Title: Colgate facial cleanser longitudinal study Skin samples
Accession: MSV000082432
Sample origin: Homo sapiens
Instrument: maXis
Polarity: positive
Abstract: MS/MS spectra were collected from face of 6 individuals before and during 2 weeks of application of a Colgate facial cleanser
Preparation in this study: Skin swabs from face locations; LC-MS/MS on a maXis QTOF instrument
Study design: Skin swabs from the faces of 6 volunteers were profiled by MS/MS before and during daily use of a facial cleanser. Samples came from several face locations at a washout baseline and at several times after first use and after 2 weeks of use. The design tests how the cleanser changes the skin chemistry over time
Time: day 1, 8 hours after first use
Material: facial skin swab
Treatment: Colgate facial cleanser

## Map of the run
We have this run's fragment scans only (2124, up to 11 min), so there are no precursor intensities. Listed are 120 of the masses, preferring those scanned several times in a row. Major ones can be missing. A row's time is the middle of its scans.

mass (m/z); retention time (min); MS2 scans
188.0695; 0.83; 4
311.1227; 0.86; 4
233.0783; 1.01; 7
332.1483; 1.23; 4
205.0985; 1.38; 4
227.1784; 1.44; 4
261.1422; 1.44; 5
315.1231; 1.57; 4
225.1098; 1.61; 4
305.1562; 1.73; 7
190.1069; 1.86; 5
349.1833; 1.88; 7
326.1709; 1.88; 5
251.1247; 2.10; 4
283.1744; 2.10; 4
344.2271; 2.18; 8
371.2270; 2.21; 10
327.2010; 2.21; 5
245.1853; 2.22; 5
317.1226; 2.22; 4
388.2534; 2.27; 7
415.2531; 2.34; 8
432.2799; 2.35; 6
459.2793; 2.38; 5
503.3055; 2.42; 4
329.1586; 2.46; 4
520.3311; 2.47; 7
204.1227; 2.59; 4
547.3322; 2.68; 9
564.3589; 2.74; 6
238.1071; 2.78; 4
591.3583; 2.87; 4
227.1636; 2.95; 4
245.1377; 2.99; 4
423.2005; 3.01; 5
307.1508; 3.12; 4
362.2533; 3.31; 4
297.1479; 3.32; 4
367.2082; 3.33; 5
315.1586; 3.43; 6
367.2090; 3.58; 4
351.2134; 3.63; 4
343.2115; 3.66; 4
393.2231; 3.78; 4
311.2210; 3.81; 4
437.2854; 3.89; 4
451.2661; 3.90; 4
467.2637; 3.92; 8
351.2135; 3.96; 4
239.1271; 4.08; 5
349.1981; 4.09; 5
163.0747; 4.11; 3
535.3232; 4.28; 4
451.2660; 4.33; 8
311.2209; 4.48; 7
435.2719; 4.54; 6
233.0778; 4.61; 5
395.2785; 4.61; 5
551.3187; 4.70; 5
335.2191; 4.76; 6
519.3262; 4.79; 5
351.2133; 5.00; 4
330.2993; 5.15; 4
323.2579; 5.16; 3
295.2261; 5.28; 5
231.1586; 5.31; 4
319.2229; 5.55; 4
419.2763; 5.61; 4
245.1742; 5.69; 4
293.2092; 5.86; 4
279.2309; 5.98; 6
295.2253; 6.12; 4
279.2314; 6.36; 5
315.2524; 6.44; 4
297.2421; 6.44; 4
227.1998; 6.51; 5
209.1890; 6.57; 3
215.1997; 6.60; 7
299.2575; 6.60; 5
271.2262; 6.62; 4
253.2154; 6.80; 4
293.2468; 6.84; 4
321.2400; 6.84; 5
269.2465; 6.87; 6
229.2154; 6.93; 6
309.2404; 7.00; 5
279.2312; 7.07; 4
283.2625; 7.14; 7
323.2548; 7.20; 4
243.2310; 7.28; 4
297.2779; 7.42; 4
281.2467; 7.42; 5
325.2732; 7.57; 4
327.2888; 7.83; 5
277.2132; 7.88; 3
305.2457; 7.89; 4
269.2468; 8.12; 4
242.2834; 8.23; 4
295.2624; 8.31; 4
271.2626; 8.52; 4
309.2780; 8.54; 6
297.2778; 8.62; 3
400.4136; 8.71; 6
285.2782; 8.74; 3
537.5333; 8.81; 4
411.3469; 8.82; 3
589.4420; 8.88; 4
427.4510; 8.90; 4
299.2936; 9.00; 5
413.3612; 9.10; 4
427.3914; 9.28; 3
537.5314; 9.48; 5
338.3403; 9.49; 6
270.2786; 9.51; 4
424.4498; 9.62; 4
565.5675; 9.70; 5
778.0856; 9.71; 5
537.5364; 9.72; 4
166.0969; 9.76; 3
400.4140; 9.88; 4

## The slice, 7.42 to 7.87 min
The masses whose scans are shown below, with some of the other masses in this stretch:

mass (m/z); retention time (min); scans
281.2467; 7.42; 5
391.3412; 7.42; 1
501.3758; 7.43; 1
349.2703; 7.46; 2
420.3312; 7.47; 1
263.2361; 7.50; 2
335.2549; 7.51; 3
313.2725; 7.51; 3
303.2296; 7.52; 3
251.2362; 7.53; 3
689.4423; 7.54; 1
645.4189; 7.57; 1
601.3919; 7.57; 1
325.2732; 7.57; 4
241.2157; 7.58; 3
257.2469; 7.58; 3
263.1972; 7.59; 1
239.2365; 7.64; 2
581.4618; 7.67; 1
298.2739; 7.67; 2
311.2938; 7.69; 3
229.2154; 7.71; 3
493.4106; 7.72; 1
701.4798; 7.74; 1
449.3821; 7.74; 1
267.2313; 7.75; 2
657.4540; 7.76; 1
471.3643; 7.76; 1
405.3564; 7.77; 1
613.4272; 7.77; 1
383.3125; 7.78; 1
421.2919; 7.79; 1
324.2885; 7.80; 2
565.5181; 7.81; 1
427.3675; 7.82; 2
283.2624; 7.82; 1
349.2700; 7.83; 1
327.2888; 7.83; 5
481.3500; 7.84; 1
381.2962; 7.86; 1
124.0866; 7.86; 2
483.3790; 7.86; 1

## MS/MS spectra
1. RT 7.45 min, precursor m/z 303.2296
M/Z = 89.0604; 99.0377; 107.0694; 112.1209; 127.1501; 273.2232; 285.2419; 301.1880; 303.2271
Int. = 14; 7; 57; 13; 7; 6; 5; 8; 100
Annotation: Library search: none. Ranked ion formulas (unconfirmed): C15H31N2O4+, score 0.11. By mass alone: 89.0604 C4H9O2+. Often a marker: 89.0604 (polyethylene glycol unit); isomers are possible.

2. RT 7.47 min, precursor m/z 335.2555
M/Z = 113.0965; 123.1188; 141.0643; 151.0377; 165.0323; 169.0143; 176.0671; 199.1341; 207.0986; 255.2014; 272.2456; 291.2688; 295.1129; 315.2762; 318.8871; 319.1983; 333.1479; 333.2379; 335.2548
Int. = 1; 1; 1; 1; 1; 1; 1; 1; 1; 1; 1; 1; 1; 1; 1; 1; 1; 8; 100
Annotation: Ion formula probably C21H35O3+. A better scan would help confirm this.

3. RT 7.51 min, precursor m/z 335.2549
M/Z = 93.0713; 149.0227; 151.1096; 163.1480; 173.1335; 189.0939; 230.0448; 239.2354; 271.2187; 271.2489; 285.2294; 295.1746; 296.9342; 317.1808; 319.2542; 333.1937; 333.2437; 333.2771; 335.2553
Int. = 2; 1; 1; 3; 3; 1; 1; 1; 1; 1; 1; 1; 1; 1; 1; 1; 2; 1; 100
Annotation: Ion formula probably C21H35O3+. A better scan would help confirm this.

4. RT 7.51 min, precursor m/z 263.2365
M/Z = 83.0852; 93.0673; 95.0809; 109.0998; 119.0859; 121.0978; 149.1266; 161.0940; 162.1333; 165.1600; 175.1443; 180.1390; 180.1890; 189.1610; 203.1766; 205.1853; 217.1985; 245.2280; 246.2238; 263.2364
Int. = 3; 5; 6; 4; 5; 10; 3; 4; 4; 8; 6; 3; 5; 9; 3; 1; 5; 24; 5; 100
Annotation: The ion is C18H31O+.

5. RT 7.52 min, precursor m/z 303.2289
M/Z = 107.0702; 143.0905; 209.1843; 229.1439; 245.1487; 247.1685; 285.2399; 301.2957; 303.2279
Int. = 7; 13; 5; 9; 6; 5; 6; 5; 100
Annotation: Ion formula probably C20H31O2+. A better scan would help confirm this.

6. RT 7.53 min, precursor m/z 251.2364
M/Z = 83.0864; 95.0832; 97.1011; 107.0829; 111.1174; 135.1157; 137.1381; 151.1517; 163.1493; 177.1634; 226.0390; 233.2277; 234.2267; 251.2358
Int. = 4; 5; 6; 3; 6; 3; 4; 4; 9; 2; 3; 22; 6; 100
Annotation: Ion formula probably C17H31O+. A better scan would help confirm this.

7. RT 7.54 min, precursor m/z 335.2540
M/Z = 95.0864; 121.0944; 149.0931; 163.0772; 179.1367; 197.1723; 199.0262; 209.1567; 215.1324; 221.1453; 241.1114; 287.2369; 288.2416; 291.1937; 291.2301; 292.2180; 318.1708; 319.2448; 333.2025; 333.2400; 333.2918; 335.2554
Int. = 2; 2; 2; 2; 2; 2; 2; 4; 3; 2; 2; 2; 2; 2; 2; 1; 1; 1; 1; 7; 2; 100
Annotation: Ion formula probably C19H36NaO3+. This ion alone may not settle the call.

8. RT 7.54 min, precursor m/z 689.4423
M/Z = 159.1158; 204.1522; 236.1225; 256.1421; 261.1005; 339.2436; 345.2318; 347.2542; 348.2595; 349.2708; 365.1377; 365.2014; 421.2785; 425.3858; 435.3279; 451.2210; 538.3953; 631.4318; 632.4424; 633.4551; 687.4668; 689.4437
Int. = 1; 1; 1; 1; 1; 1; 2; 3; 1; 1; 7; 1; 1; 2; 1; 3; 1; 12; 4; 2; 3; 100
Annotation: Tentatively CCCCCCCCCCCCCCCC(=O)OCCOCCOCCOCCOCCOCCOCCOCCOCC(=O)O or a related isomer (C34H66O12, [M+Na]+). A better scan would help confirm this. (p = 0.67).
Peak formulas, by exact mass:
m/z 689.4437 C34H66NaO12+ precursor
m/z 631.4318 C32H64NaO10+ (C2H2O2 lost)
m/z 435.3279 C23H47O7+
m/z 421.2785 C21H41O8+
m/z 159.1158 C12H15+

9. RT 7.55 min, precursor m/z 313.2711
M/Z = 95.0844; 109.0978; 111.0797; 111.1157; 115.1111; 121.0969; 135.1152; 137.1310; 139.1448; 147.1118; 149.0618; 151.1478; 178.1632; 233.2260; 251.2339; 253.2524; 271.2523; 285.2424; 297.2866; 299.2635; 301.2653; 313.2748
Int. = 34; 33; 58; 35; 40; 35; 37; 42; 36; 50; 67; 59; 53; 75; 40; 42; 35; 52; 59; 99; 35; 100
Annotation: The ion is C19H37O3+. A better scan would help confirm this.

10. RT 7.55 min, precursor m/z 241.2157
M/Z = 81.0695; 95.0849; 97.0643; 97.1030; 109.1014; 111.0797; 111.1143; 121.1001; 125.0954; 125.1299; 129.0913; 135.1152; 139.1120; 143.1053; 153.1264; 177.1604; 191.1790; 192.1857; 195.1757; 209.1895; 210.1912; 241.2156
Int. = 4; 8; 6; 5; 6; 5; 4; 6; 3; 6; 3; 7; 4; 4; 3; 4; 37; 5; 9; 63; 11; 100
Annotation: Tentatively the lipid FA 14:1 methyl ester (C15H28O2, [M+H]+). (p = 0.52).
Peak formulas, by exact mass:
m/z 241.2156 C15H29O2+ precursor
m/z 209.1895 C14H25O+ (CH4O lost)
m/z 191.1790 C14H23+
m/z 153.1264 C10H17O+ (C5H12O lost)
m/z 143.1053 C8H15O2+ (C7H14 lost)
m/z 139.1120 C9H15O+ (C6H14O lost)
m/z 129.0913 C7H13O2+ (C8H16 lost)
m/z 125.0954 C8H13O+ (C7H16O lost)
m/z 121.1001 C9H13+
m/z 111.0797 C7H11O+ (C8H18O lost)
m/z 109.1014 C8H13+ (C7H16O2 lost)
m/z 97.0643 C6H9O+ (C9H20O lost)
m/z 95.0849 C7H11+ (C8H18O2 lost)
m/z 81.0695 C6H9+ (C9H20O2 lost)

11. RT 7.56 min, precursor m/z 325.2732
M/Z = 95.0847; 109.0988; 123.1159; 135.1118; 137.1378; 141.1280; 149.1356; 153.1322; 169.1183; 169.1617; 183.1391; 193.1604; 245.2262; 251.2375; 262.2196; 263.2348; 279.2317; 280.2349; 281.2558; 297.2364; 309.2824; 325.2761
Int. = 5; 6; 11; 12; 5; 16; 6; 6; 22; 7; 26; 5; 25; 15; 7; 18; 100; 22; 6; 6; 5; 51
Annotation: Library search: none. Ranked ion formulas (unconfirmed): C20H37O3+, score 0.92. If right, neutral C20H36O3, [M+H]+. If C20H37O3+: fragment formulas: 279.2317 C18H31O2+, 263.2348 C18H31O+, 251.2375 C17H31O+, 245.2262 C18H29+, 141.1280 C9H17O+, 123.1159 C9H15+, 95.0847 C7H11+. Neutral losses: C2H6O to 279.2317.

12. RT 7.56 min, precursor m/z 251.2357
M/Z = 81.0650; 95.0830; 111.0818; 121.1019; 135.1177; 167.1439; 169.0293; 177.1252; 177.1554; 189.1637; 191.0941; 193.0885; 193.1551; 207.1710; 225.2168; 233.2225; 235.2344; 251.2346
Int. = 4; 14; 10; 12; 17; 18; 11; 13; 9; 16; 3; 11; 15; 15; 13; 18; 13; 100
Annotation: Ion formula probably C17H31O+.

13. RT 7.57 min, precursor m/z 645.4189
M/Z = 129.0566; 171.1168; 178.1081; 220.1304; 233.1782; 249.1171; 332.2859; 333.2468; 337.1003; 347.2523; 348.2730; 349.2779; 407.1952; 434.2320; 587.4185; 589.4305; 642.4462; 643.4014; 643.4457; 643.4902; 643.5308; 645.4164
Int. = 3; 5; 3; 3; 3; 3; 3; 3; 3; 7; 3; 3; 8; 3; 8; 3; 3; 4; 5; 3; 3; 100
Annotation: The ion is C32H62NaO11+. A better scan would help confirm this.

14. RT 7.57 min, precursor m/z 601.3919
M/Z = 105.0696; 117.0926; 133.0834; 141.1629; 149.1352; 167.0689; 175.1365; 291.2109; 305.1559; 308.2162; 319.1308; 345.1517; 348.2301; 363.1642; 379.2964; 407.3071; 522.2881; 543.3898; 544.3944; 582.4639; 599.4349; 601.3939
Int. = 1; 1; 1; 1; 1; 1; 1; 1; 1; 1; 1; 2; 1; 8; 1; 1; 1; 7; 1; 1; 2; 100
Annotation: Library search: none. No formula scored well. By mass alone: 141.1629 C10H21+, 105.0696 C8H9+.

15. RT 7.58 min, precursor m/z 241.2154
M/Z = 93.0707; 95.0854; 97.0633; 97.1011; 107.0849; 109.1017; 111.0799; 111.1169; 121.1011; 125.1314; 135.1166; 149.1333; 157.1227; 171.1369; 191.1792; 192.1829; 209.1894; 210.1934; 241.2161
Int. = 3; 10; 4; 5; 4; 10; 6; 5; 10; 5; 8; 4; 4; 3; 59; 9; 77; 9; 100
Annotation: Tentatively the lipid FA 14:1 methyl ester (C15H28O2, [M+H]+). (p = 0.52).
Peak formulas, by exact mass:
m/z 241.2161 C15H29O2+ precursor
m/z 209.1894 C14H25O+ (CH4O lost)
m/z 191.1792 C14H23+
m/z 171.1369 C10H19O2+ (C5H10 lost)
m/z 157.1227 C9H17O2+ (C6H12 lost)
m/z 125.1314 C9H17+ (C6H12O2 lost)
m/z 121.1011 C9H13+
m/z 111.1169 C8H15+ (C7H14O2 lost)
m/z 111.0799 C7H11O+ (C8H18O lost)
m/z 109.1017 C8H13+ (C7H16O2 lost)
m/z 107.0849 C8H11+
m/z 97.1011 C7H13+ (C8H16O2 lost)
m/z 97.0633 C6H9O+ (C9H20O lost)
m/z 95.0854 C7H11+ (C8H18O2 lost)

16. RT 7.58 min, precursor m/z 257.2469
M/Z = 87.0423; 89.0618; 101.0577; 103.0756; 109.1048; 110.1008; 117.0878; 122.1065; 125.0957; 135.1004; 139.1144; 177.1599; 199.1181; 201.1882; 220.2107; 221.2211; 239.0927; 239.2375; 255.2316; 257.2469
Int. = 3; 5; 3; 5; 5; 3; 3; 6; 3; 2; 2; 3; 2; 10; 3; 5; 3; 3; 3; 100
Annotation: Likely formula C16H32O2 ([M+H]+, ion C16H33O2+).

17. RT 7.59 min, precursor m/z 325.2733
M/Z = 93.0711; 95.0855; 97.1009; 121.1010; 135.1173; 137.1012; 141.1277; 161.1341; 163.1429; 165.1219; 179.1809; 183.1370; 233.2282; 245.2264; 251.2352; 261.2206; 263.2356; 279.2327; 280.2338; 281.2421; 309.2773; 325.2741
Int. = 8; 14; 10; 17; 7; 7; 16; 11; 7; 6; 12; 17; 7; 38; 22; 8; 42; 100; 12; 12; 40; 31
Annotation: Likely formula C20H36O3 ([M+H]+, ion C20H37O3+). (p = 0.80).
Peak formulas, by exact mass:
m/z 325.2741 C20H37O3+ precursor
m/z 279.2327 C18H31O2+ (C2H6O lost)
m/z 263.2356 C18H31O+ (C2H6O2 lost)
m/z 261.2206 C18H29O+
m/z 251.2352 C17H31O+ (C3H6O2 lost)
m/z 245.2264 C18H29+
m/z 183.1370 C11H19O2+ (C9H18O lost)
m/z 141.1277 C9H17O+ (C11H20O2 lost)
m/z 135.1173 C10H15+ (C10H22O3 lost)
m/z 121.1010 C9H13+
m/z 97.1009 C7H13+
m/z 95.0855 C7H11+

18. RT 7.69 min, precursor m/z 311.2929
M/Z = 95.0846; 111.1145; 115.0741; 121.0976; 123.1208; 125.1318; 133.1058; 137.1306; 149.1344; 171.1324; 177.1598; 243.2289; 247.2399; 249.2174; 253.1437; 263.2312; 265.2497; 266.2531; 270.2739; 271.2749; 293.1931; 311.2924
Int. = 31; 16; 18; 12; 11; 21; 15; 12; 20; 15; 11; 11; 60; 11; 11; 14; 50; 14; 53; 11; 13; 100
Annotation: The ion is C20H39O2+.

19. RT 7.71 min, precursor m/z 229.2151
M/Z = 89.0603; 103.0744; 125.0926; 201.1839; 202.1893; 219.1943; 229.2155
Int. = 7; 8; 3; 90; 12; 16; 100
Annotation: Tentatively Ethyl dodecanoate, CCCCCCCCCCCC(=O)OCC or a related isomer (C14H28O2, [M+H]+). (p = 0.67). Likely class: Fatty Acyls.
Peak formulas, by exact mass:
m/z 229.2155 C14H29O2+ precursor
m/z 201.1839 C12H25O2+ (C2H4 lost)
m/z 103.0744 C5H11O2+ (C9H18 lost)

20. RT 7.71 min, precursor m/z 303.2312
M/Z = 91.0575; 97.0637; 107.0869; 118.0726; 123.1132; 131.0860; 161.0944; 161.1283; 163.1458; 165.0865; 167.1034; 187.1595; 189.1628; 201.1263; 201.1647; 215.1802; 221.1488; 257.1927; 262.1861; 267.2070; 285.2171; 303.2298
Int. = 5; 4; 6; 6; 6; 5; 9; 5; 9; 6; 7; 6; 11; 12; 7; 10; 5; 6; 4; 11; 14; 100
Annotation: The ion is C20H31O2+.

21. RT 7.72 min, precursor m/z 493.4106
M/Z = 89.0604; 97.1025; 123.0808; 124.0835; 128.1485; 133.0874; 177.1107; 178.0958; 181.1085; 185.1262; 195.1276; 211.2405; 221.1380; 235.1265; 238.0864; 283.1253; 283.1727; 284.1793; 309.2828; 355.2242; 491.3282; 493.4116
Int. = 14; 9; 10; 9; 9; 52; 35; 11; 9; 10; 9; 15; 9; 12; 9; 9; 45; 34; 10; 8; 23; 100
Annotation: The ion is C27H57O7+. A better scan would help confirm this.

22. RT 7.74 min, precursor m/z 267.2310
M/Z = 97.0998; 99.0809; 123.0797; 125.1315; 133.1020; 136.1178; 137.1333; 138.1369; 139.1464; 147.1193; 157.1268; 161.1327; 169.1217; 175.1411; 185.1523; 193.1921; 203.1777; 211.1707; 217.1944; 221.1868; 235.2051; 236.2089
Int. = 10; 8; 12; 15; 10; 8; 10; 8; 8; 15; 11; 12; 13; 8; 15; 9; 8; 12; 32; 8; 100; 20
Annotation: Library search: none. Ranked ion formulas (unconfirmed): C17H31O2+, score 0.54. If C17H31O2+: fragments: 235.2051 C16H27O+, 217.1944 C16H25+, 203.1777 C15H23+, 185.1523 C11H21O2+, 169.1217 C10H17O2+, 139.1464 C10H19+, 137.1333 C10H17+, 133.1020 C10H13+, 125.1315 C9H17+, 123.0797 C8H11O+, 99.0809 C6H11O+, 97.0998 C7H13+. Neutral losses: CH4O to 235.2051.

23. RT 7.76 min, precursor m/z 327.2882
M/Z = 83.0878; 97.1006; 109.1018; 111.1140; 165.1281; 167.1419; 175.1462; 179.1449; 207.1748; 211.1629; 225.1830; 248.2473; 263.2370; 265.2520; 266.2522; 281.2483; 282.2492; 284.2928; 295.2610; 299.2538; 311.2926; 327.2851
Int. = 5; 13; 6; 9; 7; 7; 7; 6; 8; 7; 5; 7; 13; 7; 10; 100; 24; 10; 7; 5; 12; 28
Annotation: Likely formula C20H38O3 ([M+H]+, ion C20H39O3+). (p = 0.82).
Peak formulas, by exact mass:
m/z 327.2851 C20H39O3+ precursor
m/z 295.2610 C19H35O2+ (CH4O lost)
m/z 281.2483 C18H33O2+ (C2H6O lost)
m/z 265.2520 C18H33O+ (C2H6O2 lost)
m/z 263.2370 C18H31O+
m/z 225.1830 C14H25O2+ (C6H14O lost)
m/z 175.1462 C13H19+
m/z 167.1419 C11H19O+ (C9H20O2 lost)
m/z 165.1281 C11H17O+
m/z 109.1018 C8H13+
m/z 97.1006 C7H13+

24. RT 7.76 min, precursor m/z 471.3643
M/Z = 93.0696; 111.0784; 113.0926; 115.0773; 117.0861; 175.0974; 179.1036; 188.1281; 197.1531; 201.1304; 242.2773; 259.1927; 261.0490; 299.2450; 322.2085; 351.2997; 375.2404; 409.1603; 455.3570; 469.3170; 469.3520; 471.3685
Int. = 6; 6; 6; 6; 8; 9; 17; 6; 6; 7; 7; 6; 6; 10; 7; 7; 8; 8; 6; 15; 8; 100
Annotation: Ion formula probably C27H51O6+. A better scan would help confirm this.

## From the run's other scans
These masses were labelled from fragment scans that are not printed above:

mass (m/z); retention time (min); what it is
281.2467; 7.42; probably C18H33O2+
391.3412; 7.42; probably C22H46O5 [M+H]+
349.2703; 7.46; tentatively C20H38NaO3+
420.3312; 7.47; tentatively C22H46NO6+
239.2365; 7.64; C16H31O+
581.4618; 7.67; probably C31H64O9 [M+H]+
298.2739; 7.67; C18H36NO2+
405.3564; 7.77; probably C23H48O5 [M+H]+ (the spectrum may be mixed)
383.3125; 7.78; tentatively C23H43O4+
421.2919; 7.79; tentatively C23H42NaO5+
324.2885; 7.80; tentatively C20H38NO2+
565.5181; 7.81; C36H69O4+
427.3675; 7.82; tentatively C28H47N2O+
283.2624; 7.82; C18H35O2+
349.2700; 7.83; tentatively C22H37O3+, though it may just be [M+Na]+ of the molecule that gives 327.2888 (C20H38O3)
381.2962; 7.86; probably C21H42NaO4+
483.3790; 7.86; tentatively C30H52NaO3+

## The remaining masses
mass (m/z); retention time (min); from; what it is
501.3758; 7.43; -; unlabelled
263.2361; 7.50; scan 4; probably C18H31O+
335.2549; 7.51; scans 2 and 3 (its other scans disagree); tentatively C21H35O3+
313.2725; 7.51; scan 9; probably C19H37O3+
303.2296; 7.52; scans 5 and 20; tentatively C20H31O2+
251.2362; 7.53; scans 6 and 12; tentatively C17H31O+
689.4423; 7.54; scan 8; tentatively CCCCCCCCCCCCCCCC(=O)OCCOCCOCCOCCOCCOCCOCCOCCOCC(=O)O or an isomer, C34H66O12 [M+Na]+, usually a lab contaminant
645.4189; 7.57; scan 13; probably C32H62NaO11+
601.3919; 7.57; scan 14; unlabelled
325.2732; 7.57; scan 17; probably C20H36O3 [M+H]+
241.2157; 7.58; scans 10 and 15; tentatively FA 14:1 methyl ester, C15H28O2 [M+H]+
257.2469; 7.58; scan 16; probably C16H32O2 [M+H]+
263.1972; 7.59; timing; probably [M+Na]+ of the molecule that gives 241.2157 (tentatively FA 14:1 methyl ester)
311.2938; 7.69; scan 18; probably C20H39O2+
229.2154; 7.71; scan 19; tentatively Ethyl dodecanoate or an isomer, C14H28O2 [M+H]+
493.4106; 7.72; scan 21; probably C27H57O7+
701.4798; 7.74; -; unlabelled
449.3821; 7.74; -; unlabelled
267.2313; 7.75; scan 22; unlabelled
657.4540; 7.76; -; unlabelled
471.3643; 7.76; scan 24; tentatively C27H51O6+
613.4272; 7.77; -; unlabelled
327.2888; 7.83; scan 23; probably C20H38O3 [M+H]+
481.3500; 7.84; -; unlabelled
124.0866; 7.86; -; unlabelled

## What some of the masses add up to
- At 7.58 min, 2 masses probably come from one molecule, tentatively FA 14:1 methyl ester (C15H28O2): 241.2157 [M+H]+ and 263.1972 [M+Na]+.